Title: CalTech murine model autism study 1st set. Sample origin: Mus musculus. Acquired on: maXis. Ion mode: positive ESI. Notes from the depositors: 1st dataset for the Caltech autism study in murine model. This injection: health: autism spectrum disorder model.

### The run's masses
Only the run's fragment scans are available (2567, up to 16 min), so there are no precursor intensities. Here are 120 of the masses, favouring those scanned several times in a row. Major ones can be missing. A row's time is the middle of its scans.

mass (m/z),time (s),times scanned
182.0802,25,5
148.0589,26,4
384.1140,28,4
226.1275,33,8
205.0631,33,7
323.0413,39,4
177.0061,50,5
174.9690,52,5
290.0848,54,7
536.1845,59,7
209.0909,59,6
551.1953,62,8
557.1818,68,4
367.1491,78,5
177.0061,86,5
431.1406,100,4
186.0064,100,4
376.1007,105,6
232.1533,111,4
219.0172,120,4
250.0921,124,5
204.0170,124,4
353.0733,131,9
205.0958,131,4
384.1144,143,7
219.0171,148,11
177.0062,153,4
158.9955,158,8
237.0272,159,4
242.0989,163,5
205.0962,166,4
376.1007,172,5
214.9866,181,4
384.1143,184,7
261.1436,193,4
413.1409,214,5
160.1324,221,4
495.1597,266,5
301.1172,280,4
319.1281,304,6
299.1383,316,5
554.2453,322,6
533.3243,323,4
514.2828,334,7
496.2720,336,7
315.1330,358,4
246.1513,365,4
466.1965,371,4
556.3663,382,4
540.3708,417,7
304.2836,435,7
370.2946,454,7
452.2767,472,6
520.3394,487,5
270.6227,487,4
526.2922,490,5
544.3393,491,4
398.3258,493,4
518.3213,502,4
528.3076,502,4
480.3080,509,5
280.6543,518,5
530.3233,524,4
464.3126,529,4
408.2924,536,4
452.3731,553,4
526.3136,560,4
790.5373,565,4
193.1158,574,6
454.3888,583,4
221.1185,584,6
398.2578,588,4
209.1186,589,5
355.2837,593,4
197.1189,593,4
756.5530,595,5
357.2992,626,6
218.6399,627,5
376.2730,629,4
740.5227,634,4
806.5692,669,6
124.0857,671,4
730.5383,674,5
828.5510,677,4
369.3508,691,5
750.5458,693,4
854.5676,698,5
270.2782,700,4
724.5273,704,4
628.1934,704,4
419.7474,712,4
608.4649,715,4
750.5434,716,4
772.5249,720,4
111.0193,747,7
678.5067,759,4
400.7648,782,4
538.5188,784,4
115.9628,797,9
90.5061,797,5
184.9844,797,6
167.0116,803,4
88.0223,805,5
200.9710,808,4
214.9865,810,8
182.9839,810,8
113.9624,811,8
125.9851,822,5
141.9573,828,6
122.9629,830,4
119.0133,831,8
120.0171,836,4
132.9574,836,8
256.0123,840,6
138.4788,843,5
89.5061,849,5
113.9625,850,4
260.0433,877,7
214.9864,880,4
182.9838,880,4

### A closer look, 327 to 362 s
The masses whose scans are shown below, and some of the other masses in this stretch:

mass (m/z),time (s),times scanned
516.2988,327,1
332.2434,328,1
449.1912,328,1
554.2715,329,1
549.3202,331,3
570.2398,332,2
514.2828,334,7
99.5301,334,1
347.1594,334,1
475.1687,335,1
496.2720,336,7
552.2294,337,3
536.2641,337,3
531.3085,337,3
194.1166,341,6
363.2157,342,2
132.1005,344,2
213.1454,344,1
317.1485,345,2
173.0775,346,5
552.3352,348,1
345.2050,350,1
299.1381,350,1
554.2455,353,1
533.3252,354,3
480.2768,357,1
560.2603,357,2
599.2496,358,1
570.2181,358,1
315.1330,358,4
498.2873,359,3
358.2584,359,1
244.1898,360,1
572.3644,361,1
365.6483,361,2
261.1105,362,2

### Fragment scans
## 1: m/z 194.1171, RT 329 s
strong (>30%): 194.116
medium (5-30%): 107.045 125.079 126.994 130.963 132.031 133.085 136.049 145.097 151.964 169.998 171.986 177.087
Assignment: Best ion formula, uncertain: C11H16NO2+. This scan alone may not settle the call.

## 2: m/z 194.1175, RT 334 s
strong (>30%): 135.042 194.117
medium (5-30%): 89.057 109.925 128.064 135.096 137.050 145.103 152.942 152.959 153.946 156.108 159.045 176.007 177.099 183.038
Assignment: Best ion formula, uncertain: C11H16NO2+.

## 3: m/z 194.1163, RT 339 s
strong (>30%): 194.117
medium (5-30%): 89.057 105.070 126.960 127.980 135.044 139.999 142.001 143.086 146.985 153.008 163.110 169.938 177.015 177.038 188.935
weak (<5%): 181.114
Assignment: Best ion formula, uncertain: C11H16NO2+.

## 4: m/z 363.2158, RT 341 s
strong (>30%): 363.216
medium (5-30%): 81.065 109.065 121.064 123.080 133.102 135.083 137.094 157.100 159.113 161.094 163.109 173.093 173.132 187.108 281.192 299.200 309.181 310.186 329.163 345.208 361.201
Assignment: Likely formula C21H30O5 ([M+H]+, ion C21H31O5+).

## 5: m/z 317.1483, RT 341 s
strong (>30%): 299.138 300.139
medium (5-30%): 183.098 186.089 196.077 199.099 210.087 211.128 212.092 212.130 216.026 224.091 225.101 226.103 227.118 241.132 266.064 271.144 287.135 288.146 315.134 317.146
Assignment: Likely formula C17H20N2O4 ([M+H]+, ion C17H21N2O4+). Confidence 0.80.
Peak assignments: 317.146 = C17H21N2O4+ (precursor) | 299.138 = C17H19N2O3+ (H2O lost) | 271.144 = C16H19N2O2+ (CH2O2 lost) | 241.132 = C15H17N2O+ (C2H4O3 lost) | 227.118 = C14H15N2O+ (C3H6O3 lost) | 225.101 = C14H13N2O+ (C3H8O3 lost) | 224.091 = C11H14NO4+ (C6H7N lost) | 216.026 = C11H6NO4+ (C6H15N lost) | 212.130 = C14H16N2+•

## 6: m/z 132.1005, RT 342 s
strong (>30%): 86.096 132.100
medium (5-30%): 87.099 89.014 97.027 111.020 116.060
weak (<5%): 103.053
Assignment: Likely formula C6H13NO2 ([M+H]+, ion C6H14NO2+). This scan alone may not settle the call. Confidence 0.74.
Possible structures for C6H13NO2 [M+H]+ (probability): 0.46 Leucine, CC(C)CC(N)C(=O)O | 0.04 Isoleucine, CCC(C)C(N)C(=O)O | 0.50 not listed
Peak assignments: 132.100 = C6H14NO2+ (precursor) | 86.096 = C5H12N+ (CH2O2 lost)

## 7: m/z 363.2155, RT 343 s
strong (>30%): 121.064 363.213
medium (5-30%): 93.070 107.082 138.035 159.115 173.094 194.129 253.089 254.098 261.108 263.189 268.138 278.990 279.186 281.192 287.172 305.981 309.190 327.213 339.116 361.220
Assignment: Likely formula C21H30O5 ([M+H]+, ion C21H31O5+).

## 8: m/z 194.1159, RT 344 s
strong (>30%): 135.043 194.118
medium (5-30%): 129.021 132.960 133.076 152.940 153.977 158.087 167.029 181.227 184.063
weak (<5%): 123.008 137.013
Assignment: Best ion formula, uncertain: C11H16NO2+. This scan alone may not settle the call.

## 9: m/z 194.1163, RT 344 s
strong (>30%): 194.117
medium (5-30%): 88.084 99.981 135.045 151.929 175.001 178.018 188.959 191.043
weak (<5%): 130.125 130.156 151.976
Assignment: Best ion formula, uncertain: C11H16NO2+. This scan alone may not settle the call.

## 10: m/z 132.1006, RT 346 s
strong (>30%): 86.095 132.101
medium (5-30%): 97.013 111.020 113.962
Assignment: Likely formula C6H13NO2 ([M+H]+, ion C6H14NO2+). Confidence 0.88.
Possible structures for C6H13NO2 [M+H]+ (probability): 0.07 Leucine, CC(C)CC(N)C(=O)O | 0.05 Isoleucine, CCC(C)C(N)C(=O)O | 0.88 not listed
Peak assignments: 132.101 = C6H14NO2+ (precursor) | 86.095 = C5H12N+ (CH2O2 lost)

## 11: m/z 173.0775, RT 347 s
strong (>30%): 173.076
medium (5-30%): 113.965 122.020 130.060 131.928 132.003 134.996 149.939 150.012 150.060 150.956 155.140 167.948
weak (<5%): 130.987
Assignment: Best ion formula, uncertain: C6H14NaO4+. This spectrum alone may not be enough to confirm it.

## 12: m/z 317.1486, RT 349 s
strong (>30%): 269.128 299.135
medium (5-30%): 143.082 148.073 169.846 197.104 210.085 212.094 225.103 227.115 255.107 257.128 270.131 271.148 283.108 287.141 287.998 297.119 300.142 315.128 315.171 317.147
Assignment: Best ion formula, uncertain: C17H21N2O4+. Another ion of the same compound would help confirm this.

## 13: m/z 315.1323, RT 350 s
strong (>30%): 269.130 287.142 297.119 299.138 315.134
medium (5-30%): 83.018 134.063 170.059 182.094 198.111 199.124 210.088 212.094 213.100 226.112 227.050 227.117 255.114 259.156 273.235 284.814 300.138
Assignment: Likely formula C17H18N2O4 ([M+H]+, ion C17H19N2O4+).

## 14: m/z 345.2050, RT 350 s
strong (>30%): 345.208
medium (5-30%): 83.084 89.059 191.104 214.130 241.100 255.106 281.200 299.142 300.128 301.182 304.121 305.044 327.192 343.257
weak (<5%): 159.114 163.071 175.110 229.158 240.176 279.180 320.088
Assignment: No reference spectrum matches. No confident formula. Mass differences fit H2O to 327.192. Small ions: 89.059 C4H9O2+, 83.084 C6H11+. Commonly read as 89.059 (polyethylene glycol unit), though other structures fit.

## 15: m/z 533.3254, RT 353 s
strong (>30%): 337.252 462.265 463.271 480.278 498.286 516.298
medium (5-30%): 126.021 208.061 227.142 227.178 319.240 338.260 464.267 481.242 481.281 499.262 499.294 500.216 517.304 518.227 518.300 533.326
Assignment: Level 3: C26H45NO7S | [M+NH4]+ | Taurocholic acid or isomer | CC(CCC(=O)NCCS(=O)(=O)O)C1CCC2C3C(O)CC4CC(O)CCC4(C)C3CC(O)C12C.
Peak assignments: 533.326 = C26H49N2O7S+ (precursor) | 516.298 = C26H46NO7S+ (NH3 lost) | 498.286 = C26H44NO6S+ (H2O + NH3 lost) | 480.278 = C26H42NO5S+ (2 H2O + NH3 lost) | 462.265 = C26H40NO4S+ | 227.178 = C17H23+ | 227.142 = C16H19O+ | 208.061 = C7H14NO4S+ | 126.021 = C2H8NO3S+

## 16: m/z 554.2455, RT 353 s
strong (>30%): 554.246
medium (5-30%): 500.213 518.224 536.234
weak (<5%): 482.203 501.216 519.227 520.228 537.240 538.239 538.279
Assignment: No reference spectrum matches. Ranked ion formulas (unconfirmed): C27H37N3NaO8+, score 0.56; C30H34F2N3O5+, score 0.17; C28H45BrNO5+, score 0.09. The first would be C27H37N3O8 as [M+Na]+. Mass differences fit H2O to 536.234, 2 H2O to 518.224, 3 H2O to 500.213.

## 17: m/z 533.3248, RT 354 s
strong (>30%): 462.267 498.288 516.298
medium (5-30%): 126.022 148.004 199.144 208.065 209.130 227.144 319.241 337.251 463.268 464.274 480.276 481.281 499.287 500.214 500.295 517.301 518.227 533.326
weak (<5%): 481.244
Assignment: C26H45NO7S, [M+NH4]+: Taurocholic acid or an isomer (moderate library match). CC(CCC(=O)NCCS(=O)(=O)O)C1CCC2C3C(O)CC4CC(O)CCC4(C)C3CC(O)C12C.
Peak assignments: 533.326 = C26H49N2O7S+ (precursor) | 516.298 = C26H46NO7S+ (NH3 lost) | 498.288 = C26H44NO6S+ (H2O + NH3 lost) | 480.276 = C26H42NO5S+ (2 H2O + NH3 lost) | 462.267 = C26H40NO4S+ | 227.144 = C13H23OS+ | 126.022 = C2H8NO3S+

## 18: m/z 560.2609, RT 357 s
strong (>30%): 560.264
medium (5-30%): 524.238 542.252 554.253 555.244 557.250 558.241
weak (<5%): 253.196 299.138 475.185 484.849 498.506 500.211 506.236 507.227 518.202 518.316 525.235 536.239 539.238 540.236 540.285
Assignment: Appears at about the same time as scan 15, and the two masses fit one molecule, C26H45NO7S, as [M+NH4]+ there and [M+2Na-H]+ here. From this scan alone: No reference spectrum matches. No confident formula. Mass differences fit 2 H2O to 524.238.

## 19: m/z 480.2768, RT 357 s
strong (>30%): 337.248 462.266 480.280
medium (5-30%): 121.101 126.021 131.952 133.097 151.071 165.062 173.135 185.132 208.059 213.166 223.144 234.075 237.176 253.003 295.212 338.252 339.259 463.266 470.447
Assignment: Appears at about the same time as scan 15, and the two masses fit one molecule, C26H45NO7S, as [M+NH4]+ there and [M+H-2H2O]+ here. The ion is then C26H42NO5S+.
Peak assignments: 480.280 = C26H42NO5S+ (precursor) | 462.266 = C26H40NO4S+ (H2O lost) | 337.248 = C24H33O+ | 234.075 = C12H12NO4+ | 213.166 = C13H25S+ | 208.059 = C10H10NO4+ | 185.132 = C14H17+ | 173.135 = C10H21S+ | 126.021 = C2H8NO3S+ | 121.101 = C9H13+

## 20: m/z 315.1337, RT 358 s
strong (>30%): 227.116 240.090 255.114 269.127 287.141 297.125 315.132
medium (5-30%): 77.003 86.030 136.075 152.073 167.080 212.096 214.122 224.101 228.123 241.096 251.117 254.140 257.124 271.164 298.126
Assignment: Likely formula C17H18N2O4 ([M+H]+, ion C17H19N2O4+). Confidence 0.80.
Peak assignments: 315.132 = C17H19N2O4+ (precursor) | 269.127 = C16H17N2O2+ (CH2O2 lost) | 254.140 = C16H18N2O+• | 251.117 = C16H15N2O+ (CH2O2 + H2O lost) | 241.096 = C14H13N2O2+ (C3H6O2 lost) | 240.090 = C14H12N2O2+• | 228.123 = C14H16N2O+• | 227.116 = C14H15N2O+ (C3H4O3 lost) | 214.122 = C14H16NO+ (C3H3NO3 lost) | 167.080 = C8H11N2O2+ (C9H8O2 lost) | 136.075 = C8H10NO+ (C9H9NO3 lost)

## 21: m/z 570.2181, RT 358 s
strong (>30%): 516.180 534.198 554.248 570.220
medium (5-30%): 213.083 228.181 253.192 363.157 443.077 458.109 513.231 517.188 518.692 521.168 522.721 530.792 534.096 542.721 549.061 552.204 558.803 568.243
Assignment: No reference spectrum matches. No confident formula. Mass differences fit H2O to 552.204.

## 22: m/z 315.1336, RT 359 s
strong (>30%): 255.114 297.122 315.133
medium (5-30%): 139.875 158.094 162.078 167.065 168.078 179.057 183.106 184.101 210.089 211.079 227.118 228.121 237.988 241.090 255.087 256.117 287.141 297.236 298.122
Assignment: Likely formula C17H18N2O4 ([M+H]+, ion C17H19N2O4+).

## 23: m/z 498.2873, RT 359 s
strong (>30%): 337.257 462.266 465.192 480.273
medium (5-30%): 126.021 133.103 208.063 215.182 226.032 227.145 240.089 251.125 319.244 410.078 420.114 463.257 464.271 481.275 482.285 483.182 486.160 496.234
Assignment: Ion formula C26H44NO6S+; adduct and structure open. Confidence 1.00.
Peak assignments: 480.273 = C26H42NO5S+ (H2O lost) | 462.266 = C26H40NO4S+ (2 H2O lost) | 337.257 = C17H37O6+ (C9H7NS lost) | 251.125 = C14H19O4+ | 240.089 = C8H18NO5S+ | 227.145 = C13H23OS+ | 215.182 = C13H27S+ | 208.063 = C7H14NO4S+ | 133.103 = C7H17S+ | 126.021 = C2H8NO3S+

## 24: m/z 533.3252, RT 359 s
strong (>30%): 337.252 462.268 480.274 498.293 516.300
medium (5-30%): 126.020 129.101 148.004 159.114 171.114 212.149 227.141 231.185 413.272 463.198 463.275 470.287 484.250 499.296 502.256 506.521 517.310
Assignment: Tentatively Taurocholic acid, CC(CCC(=O)NCCS(=O)(=O)O)C1CCC2C3C(O)CC4CC(O)CCC4(C)C3CC(O)C12C or a related isomer (C26H45NO7S, [M+NH4]+). Confidence 0.59. Class: Steroids and steroid derivatives.
Peak assignments: 480.274 = C26H42NO5S+ (2 H2O + NH3 lost) | 463.275 = C26H41NO4S+• | 462.268 = C26H40NO4S+ | 413.272 = C23H41O4S+ (C3H8N2O3 lost) | 231.185 = C15H23N2+ | 227.141 = C16H19O+ | 129.101 = C6H13N2O+

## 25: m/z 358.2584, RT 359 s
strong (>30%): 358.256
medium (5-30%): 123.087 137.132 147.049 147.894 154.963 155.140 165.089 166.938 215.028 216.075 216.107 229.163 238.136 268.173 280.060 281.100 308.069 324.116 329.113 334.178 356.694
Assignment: Best ion formula, uncertain: C19H36NO5+. This scan alone may not settle the call.

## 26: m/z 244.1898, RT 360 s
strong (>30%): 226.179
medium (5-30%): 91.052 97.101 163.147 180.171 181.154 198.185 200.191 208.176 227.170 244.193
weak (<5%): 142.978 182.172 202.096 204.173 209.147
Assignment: Likely formula C13H25NO3 ([M+H]+, ion C13H26NO3+). This scan alone may not settle the call. Confidence 0.74.
Peak assignments: 226.179 = C13H24NO2+ (H2O lost) | 198.185 = C12H24NO+ (CH2O2 lost) | 163.147 = C12H19+ | 97.101 = C7H13+ (C6H13NO3 lost)

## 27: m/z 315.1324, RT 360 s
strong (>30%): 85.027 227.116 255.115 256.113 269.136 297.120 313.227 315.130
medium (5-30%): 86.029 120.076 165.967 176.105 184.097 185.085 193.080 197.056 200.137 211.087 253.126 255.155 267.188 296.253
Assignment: Likely formula C17H18N2O4 ([M+H]+, ion C17H19N2O4+).

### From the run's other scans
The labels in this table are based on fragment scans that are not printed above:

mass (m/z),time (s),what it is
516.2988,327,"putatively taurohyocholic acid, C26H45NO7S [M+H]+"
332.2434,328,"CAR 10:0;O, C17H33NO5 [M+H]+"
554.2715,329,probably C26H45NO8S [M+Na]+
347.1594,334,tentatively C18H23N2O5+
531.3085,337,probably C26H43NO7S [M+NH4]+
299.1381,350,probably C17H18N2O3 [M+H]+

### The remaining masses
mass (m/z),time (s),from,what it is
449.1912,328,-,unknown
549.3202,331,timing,probably [M+NH4]+ of the molecule that gives 554.2715 (C26H45NO8S)
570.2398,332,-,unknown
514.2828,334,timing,probably [M+H]+ of the molecule that gives 531.3085 (C26H43NO7S)
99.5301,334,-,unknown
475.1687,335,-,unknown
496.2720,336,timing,probably [M+H-H2O]+ of the molecule that gives 531.3085 (C26H43NO7S)
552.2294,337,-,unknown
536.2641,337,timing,probably [M+Na]+ of the molecule that gives 531.3085 (C26H43NO7S)
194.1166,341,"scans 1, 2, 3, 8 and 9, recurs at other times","tentatively C11H16NO2+ (perhaps background, or a peak's tail)"
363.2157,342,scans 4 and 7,probably C21H30O5 [M+H]+
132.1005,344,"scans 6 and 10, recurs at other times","probably C6H13NO2 [M+H]+ (perhaps background, or a peak's tail)"
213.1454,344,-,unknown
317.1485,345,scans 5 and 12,probably C17H20N2O4 [M+H]+
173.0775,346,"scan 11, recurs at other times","tentatively C6H14NaO4+ (perhaps background, or a peak's tail)"
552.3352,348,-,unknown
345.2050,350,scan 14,unknown
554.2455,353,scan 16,unknown
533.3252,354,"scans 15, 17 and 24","tentatively Taurocholic acid or an isomer, C26H45NO7S [M+NH4]+"
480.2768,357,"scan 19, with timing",probably [M+H-2H2O]+ of the molecule that gives 533.3252 (tentatively Taurocholic acid or an isomer)
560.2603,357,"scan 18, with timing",probably [M+2Na-H]+ of the molecule that gives 533.3252 (tentatively Taurocholic acid or an isomer)
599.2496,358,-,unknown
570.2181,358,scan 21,unknown
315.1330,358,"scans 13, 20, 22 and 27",probably C17H18N2O4 [M+H]+
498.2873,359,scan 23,C26H44NO6S+
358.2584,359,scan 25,tentatively C19H36NO5+
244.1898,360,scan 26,probably C13H25NO3 [M+H]+
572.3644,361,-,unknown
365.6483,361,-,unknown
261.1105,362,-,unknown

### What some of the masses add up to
- At 329 s, 2 masses probably come from one molecule, C26H45NO8S: 554.2715 [M+Na]+ and 549.3202 [M+NH4]+.
- At 337 s, 4 masses probably come from one molecule, C26H43NO7S: 531.3085 [M+NH4]+, 514.2828 [M+H]+, 536.2641 [M+Na]+ and 496.2720 [M+H-H2O]+.
- At 354 s, 3 masses probably come from one molecule, tentatively Taurocholic acid or an isomer (C26H45NO7S): 533.3252 [M+NH4]+, 480.2768 [M+H-2H2O]+ and 560.2603 [M+2Na-H]+.